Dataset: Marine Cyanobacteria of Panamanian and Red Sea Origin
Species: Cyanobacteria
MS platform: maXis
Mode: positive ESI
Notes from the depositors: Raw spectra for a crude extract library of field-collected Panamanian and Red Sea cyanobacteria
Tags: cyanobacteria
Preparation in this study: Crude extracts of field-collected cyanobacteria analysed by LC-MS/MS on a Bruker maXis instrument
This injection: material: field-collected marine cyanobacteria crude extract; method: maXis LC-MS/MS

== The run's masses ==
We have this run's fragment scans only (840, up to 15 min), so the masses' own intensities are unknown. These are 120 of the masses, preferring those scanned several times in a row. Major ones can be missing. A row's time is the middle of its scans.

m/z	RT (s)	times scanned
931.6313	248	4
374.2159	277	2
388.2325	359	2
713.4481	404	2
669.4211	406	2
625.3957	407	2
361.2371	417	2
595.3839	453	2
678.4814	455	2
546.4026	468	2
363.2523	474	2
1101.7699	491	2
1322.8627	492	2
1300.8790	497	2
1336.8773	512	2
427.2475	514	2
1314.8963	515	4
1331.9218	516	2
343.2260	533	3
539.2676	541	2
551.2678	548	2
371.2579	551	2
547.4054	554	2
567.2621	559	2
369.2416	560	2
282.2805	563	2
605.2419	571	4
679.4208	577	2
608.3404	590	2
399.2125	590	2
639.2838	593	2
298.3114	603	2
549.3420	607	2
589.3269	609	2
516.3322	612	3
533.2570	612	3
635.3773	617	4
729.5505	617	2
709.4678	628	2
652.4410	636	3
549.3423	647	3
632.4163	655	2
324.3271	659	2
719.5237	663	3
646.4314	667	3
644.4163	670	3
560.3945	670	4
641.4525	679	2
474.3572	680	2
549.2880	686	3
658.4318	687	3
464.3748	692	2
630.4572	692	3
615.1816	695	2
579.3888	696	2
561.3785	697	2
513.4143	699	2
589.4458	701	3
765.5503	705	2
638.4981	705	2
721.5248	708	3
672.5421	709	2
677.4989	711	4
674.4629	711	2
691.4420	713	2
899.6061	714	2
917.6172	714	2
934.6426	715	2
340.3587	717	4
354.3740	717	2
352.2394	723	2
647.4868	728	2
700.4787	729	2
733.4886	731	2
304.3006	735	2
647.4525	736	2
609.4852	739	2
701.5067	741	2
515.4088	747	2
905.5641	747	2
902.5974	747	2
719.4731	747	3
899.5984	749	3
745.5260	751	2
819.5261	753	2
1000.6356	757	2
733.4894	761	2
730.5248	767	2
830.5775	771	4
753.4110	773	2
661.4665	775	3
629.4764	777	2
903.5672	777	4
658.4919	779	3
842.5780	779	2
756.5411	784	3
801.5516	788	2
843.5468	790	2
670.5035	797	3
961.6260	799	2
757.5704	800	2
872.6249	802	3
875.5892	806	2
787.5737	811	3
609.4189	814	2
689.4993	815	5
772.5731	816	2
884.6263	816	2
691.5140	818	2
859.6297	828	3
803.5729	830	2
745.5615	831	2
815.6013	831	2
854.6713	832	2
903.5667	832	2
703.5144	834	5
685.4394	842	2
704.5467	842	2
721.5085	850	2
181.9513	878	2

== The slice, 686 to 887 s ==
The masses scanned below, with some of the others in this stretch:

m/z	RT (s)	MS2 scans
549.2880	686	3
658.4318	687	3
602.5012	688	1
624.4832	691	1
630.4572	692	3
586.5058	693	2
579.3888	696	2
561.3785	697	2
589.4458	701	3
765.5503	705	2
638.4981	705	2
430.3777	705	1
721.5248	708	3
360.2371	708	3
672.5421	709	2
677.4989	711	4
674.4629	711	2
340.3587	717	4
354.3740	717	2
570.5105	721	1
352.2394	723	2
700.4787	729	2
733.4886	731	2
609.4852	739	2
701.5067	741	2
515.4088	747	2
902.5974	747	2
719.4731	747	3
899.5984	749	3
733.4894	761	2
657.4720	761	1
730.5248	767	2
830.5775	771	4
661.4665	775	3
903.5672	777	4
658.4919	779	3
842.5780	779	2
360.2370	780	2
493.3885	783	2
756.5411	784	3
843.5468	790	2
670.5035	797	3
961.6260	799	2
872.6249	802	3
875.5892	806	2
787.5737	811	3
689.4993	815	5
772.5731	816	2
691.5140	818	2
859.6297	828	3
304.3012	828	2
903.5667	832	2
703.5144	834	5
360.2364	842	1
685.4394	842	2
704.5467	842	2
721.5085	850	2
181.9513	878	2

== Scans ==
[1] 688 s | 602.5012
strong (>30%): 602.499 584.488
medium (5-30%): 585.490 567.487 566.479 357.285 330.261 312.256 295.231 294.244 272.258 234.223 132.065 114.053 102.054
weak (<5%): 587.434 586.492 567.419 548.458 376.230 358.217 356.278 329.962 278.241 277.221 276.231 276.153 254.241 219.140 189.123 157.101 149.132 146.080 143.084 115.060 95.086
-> C34H68NO7+; most likely C34H67NO7 as [M+H]+. No structure assigned. (p = 0.79).
Assigned peaks:
602.499: precursor
584.488: C34H66NO6+ loss of H2O
566.479: C34H64NO5+ loss of 2 H2O
548.458: C30H62NO7+ loss of C4H6
376.230: C18H34NO7+
356.278: C20H38NO4+
330.261: C18H36NO4+
312.256: C18H34NO3+
294.244: C18H32NO2+
276.231: C18H30NO+
272.258: C16H34NO2+
234.223: C16H28N+
219.140: C14H19O2+
157.101: C12H13+
149.132: C11H17+
146.080: C6H12NO3+
132.065: C5H10NO3+
102.054: C4H8NO2+
95.086: C7H11+

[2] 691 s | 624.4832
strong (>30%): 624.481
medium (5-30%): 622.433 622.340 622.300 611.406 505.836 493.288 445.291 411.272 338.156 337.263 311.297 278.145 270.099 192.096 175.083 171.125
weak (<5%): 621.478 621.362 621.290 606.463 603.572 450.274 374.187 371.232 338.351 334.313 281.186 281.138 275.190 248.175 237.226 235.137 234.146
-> Elutes with scan 1, and the two masses fit one molecule, C34H67NO7, as [M+H]+ there and [M+Na]+ here. So this ion is probably C34H67NNaO7+.

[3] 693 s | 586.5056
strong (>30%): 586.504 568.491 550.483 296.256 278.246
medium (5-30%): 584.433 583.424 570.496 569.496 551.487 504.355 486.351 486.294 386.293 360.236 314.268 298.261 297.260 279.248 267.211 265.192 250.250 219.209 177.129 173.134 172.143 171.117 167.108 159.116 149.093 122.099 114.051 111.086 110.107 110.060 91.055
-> Tentative composition C34H68NO6+. (p = 0.83).
Assigned peaks:
586.504: precursor
568.491: C34H66NO5+ loss of H2O
550.483: C34H64NO4+ loss of 2 H2O
386.293: C21H40NO5+
360.236: C18H34NO6+
314.268: C18H36NO3+
296.256: C18H34NO2+
278.246: C18H32NO+
267.211: C20H27+
265.192: C20H25+
219.209: C16H27+
177.129: C12H17O+
173.134: C13H17+
171.117: C13H15+
167.108: C10H15O2+
159.116: C12H15+
110.060: C6H8NO+
91.055: C7H7+

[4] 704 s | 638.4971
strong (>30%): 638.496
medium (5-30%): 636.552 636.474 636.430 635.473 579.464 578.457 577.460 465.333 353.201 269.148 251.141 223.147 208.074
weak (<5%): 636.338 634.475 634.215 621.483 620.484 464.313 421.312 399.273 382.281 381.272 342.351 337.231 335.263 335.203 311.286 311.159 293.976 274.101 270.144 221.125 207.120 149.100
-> Ion formula C35H69NNaO7+; adduct and structure open. Another ion of the same compound would help confirm this.

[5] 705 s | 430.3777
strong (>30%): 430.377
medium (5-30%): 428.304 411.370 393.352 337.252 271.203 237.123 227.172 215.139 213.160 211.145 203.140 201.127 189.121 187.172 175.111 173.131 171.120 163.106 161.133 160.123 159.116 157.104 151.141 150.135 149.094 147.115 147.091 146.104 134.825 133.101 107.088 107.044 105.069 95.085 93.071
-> Tentative composition C29H49O2+. The selected precursor is its M+1 isotope peak.

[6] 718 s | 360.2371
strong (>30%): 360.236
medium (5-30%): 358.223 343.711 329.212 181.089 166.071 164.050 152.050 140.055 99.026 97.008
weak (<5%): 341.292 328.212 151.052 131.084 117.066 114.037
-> Tentative composition C22H34NOS+.

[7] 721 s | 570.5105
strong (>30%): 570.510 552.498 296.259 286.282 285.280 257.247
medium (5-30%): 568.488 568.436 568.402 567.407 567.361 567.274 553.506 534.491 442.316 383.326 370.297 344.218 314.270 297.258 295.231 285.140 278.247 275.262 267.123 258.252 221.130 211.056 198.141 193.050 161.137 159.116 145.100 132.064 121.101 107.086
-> Tentative composition C34H68NO5+. (p = 0.80).
Assigned peaks:
570.510: precursor
552.498: C34H66NO4+ loss of H2O
534.491: C34H64NO3+ loss of 2 H2O
370.297: C21H40NO4+
314.270: C18H36NO3+
297.258: C22H33+
296.259: C18H34NO2+
285.280: C18H37O2+
278.247: C18H32NO+
257.247: C16H33O2+
159.116: C12H15+
145.100: C11H13+
132.064: C5H10NO3+
121.101: C9H13+
107.086: C8H11+

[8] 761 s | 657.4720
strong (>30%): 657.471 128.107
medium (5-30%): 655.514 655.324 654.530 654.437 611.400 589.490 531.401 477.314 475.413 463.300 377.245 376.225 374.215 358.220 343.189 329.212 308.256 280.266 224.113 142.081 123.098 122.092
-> Ion formula C38H66NaO7+; adduct and structure open. Another ion of the same compound would help confirm this.

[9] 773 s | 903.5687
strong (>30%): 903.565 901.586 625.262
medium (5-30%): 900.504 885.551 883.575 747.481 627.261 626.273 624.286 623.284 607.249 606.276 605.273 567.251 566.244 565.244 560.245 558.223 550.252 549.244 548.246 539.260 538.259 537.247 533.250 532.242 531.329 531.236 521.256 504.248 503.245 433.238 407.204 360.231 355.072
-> Tentative composition C55H75N4O7+. A better scan would help confirm this. (p = 0.72).
Assigned peaks:
903.565: precursor
885.551: C55H73N4O6+ loss of H2O
625.262: C35H37N4O7+
623.284: C36H39N4O6+
605.273: C36H37N4O5+
567.251: C34H35N2O6+
565.244: C33H33N4O5+
550.252: C30H36N3O7+
537.247: C32H33N4O4+
532.242: C30H34N3O6+

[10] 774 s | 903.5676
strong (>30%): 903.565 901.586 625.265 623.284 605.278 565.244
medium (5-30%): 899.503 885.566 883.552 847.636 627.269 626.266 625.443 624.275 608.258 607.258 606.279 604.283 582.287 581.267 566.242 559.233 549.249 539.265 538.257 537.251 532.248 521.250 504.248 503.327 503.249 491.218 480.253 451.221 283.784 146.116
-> C55H75N4O7+; most likely C55H74N4O7 as [M+H]+. No structure assigned. A better scan would help confirm this. (p = 0.73).
Assigned peaks:
903.565: precursor
625.265: C35H37N4O7+
624.275: C36H38N3O7+
623.284: C36H39N4O6+
608.258: C37H38NO7+
607.258: C35H35N4O6+
605.278: C36H37N4O5+
604.283: C37H38N3O5+
582.287: C36H40NO6+
581.267: C35H37N2O6+
565.244: C33H33N4O5+
559.233: C34H31N4O4+
549.249: C33H33N4O4+
537.251: C32H33N4O4+
Ranked candidates for C55H74N4O7 [M+H]+:
C=Cc1c(C)c2cc3nc(c4c5nc(cc6[nH]c(cc1[nH]2)c(C)c6CC)C(C)=C5C(=O)OC4(O)C(=O)OC)C(CCC(=O)OCC=C(C)CCCC(C)CCCC(C)CCCC(C)C)C3C (38%)
not listed (62%)

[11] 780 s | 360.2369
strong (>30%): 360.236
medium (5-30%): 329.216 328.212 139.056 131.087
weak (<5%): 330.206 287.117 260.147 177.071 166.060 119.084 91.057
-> Likely Curacin D, C=CCC(CCC=CC=CCCC=CC1CSC(C2CC2C)=N1)OC or a close isomer (C22H33NOS, [M+H]+). (p = 0.72).
Assigned peaks:
360.236: precursor
328.212: C21H30NS+ loss of CH4O
260.147: C16H22NS+
177.071: C14H9+
139.056: C8H11S+
131.087: C10H11+
119.084: C9H11+
91.057: C4H11S+

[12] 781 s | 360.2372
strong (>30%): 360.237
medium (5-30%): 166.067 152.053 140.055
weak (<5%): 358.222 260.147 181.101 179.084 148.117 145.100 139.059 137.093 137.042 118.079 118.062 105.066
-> [M+H]+ of C22H33NOS; a weak lead is Curacin D, C=CCC(CCC=CC=CCCC=CC1CSC(C2CC2C)=N1)OC or something close to it. (p = 0.66).
Assigned peaks:
360.237: precursor
260.147: C16H22NS+
181.101: C14H13+
179.084: C14H11+
152.053: C8H10NS+
148.117: C7H18NS+
145.100: C11H13+
139.059: C8H11S+
137.042: C8H9S+

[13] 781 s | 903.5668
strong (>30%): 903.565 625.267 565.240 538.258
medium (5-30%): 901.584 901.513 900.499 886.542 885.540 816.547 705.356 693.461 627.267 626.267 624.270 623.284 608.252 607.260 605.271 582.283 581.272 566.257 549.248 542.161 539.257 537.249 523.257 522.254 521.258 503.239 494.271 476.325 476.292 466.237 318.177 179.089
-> C55H75N4O7+; most likely C55H74N4O7 as [M+H]+. No structure assigned. (p = 0.73).
Assigned peaks:
903.565: precursor
886.542: C55H72N3O7+ loss of NH3
705.356: C43H49N2O7+
625.267: C35H37N4O7+
624.270: C36H38N3O7+
623.284: C36H39N4O6+
607.260: C35H35N4O6+
582.283: C36H40NO6+
581.272: C34H37N4O5+
566.257: C35H36NO6+
549.248: C33H33N4O4+
537.249: C32H33N4O4+
522.254: C30H36NO7+
494.271: C33H36NO3+
476.325: C30H42N3O2+
Ranked candidates for C55H74N4O7 [M+H]+:
C=Cc1c(C)c2cc3nc(c4c5nc(cc6[nH]c(cc1[nH]2)c(C)c6CC)C(C)=C5C(=O)OC4(O)C(=O)OC)C(CCC(=O)OCC=C(C)CCCC(C)CCCC(C)CCCC(C)C)C3C (53%)
CCC1=C(C)C2=NC1=CC1=C(C)C3=C(O)C(O)(C(=O)OC)C(=C4NC(=CC5=NC(=C2)C(C(C)=O)=C5C)C(C)C4CCC(=O)OCC=C(C)CCCC(C)CCCC(C)CCCC(C)C)C3=N1 (3%)
not listed (44%)

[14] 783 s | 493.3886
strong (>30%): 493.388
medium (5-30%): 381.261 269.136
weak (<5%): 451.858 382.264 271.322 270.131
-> Tentative composition C28H54NaO5+. A better scan would help confirm this.

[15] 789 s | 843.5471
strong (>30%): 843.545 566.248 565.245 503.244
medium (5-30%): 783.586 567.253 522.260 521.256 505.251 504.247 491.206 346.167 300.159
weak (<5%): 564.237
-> Tentative composition C53H71N4O5+. A better scan would help confirm this. (p = 0.64).
Assigned peaks:
843.545: precursor
565.245: C33H33N4O5+
521.256: C32H33N4O3+
503.244: C32H31N4O2+
491.206: C30H27N4O3+
346.167: C19H24NO5+
Ranked candidates for C53H70N4O5 [M+H]+:
Aristophyll-C, C=Cc1c(C)c2cc3nc(c4c5[nH]c(cc6nc(cc1[nH]2)C(C)=C6CC)c(C)c5C(=O)OC4=O)C(CCC(=O)OCC=C(C)CCCC(C)CCCC(C)CCCC(C)C)C3C (21%)
C=CC1=C(C)c2cc3[nH]c(c4c5[nH]c(cc6nc(cc1n2)C(C)=C6CC)c(C)c5C(=O)OC4=O)C(CCC(=O)OCC(C)=CCCC(C)CCCC(C)CCCC(C)CC)C3C (3%)
not listed (76%)

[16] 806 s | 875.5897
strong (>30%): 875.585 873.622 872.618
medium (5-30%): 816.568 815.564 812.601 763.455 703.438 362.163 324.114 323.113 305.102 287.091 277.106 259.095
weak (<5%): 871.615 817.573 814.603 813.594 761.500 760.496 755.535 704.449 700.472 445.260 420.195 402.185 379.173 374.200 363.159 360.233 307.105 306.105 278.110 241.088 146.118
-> Tentative composition C48H84NaO12+. (p = 0.57).
Assigned peaks:
875.585: precursor
815.564: C46H80NaO10+ loss of C2H4O2
813.594: C47H82NaO9+ loss of CH2O3
763.455: C40H68NaO12+
703.438: C38H64NaO10+
241.088: C15H13O3+

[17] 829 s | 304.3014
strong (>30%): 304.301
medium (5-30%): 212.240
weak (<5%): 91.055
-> Ion formula C21H38N+; adduct and structure open. A better scan would help confirm this.

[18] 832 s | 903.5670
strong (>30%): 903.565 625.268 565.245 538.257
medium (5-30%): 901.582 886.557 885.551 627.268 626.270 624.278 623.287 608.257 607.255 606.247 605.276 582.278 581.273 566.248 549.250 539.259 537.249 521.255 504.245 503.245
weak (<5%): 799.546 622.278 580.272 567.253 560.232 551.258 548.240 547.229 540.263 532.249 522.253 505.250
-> Tentative composition C55H75N4O7+. The call may need more than this one scan. (p = 0.58).
Assigned peaks:
903.565: precursor
885.551: C55H73N4O6+ loss of H2O
625.268: C35H37N4O7+
624.278: C36H38N3O7+
623.287: C36H39N4O6+
622.278: C38H40NO7+
607.255: C35H35N4O6+
606.247: C37H36NO7+
605.276: C36H37N4O5+
581.273: C34H37N4O5+
580.272: C36H38NO6+
565.245: C33H33N4O5+
551.258: C34H35N2O5+
549.250: C33H33N4O4+
537.249: C32H33N4O4+
522.253: C30H36NO7+
504.245: C29H34N3O5+
Ranked candidates for C55H74N4O7 [M+H]+:
C=Cc1c(C)c2cc3nc(c4c5nc(cc6[nH]c(cc1[nH]2)c(C)c6CC)C(C)=C5C(=O)OC4(O)C(=O)OC)C(CCC(=O)OCC=C(C)CCCC(C)CCCC(C)CCCC(C)C)C3C (10%)
not listed (90%)

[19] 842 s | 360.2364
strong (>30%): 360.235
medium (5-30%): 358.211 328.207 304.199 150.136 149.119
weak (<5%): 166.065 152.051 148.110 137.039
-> Tentative composition C22H34NOS+. (p = 0.63).
Assigned peaks:
360.235: precursor
328.207: C21H30NS+ loss of CH4O
166.065: C12H8N+

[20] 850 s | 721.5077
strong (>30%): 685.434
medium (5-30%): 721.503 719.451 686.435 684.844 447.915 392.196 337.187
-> Tentative composition C44H70N2O4P+. Another ion of the same compound would help confirm this. Some main peaks are unassigned, so the spectrum may be mixed.

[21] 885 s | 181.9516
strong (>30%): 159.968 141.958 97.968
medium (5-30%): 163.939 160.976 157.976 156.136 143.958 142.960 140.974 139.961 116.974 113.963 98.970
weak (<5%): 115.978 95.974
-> Likely inorganic or metal-containing ion. (p = 0.80)

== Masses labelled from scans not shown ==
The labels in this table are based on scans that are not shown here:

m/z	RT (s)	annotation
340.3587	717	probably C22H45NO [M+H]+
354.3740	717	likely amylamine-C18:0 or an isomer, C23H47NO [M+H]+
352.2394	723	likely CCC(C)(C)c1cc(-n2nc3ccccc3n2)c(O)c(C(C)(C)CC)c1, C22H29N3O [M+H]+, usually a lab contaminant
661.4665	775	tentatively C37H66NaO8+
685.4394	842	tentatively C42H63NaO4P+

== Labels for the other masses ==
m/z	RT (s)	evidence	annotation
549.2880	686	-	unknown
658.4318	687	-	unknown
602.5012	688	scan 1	probably C34H67NO7 [M+H]+
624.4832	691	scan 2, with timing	probably [M+Na]+ of the molecule that gives 602.5012 (C34H67NO7)
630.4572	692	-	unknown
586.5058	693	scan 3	tentatively C34H68NO6+
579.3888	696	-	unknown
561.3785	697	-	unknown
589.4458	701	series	likely a PEG-type polymer or detergent, in a series with steps of C2H4O
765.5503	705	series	likely a PEG-type polymer or detergent, in a series with steps of C2H4O
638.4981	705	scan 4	probably C35H69NNaO7+
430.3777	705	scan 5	perhaps an isotope peak of C29H49O2+
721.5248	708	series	likely a PEG-type polymer or detergent, in a series with steps of C2H4O
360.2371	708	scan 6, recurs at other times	tentatively C22H34NOS+ (perhaps background, or a peak's tail)
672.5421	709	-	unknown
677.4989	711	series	likely a PEG-type polymer or detergent, in a series with steps of C2H4O
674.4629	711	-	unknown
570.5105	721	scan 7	tentatively C34H68NO5+
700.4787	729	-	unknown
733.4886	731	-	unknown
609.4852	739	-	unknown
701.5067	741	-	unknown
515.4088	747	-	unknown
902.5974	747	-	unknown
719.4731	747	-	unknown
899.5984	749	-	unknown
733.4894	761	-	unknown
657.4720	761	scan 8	probably C38H66NaO7+
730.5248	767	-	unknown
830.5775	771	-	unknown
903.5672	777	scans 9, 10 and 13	probably C55H74N4O7 [M+H]+
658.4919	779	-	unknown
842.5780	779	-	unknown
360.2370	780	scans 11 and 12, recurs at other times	likely Curacin D or an isomer, C22H33NOS [M+H]+ (perhaps background, or a peak's tail)
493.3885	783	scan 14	tentatively C28H54NaO5+
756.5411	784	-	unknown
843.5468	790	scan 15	tentatively C53H71N4O5+
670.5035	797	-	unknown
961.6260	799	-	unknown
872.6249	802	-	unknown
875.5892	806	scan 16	tentatively C48H84NaO12+
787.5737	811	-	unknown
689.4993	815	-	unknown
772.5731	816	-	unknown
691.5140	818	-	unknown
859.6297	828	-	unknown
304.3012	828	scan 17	probably C21H38N+
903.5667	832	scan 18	tentatively C55H75N4O7+
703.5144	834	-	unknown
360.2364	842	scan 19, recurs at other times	tentatively C22H34NOS+ (perhaps background, or a peak's tail)
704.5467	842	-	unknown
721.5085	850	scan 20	tentatively C44H70N2O4P+ (the spectrum may be mixed)
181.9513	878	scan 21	probably an inorganic or metal-containing ion

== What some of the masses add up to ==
- At 688 s, 2 masses probably come from one molecule, C34H67NO7: 602.5012 [M+H]+ and 624.4832 [M+Na]+.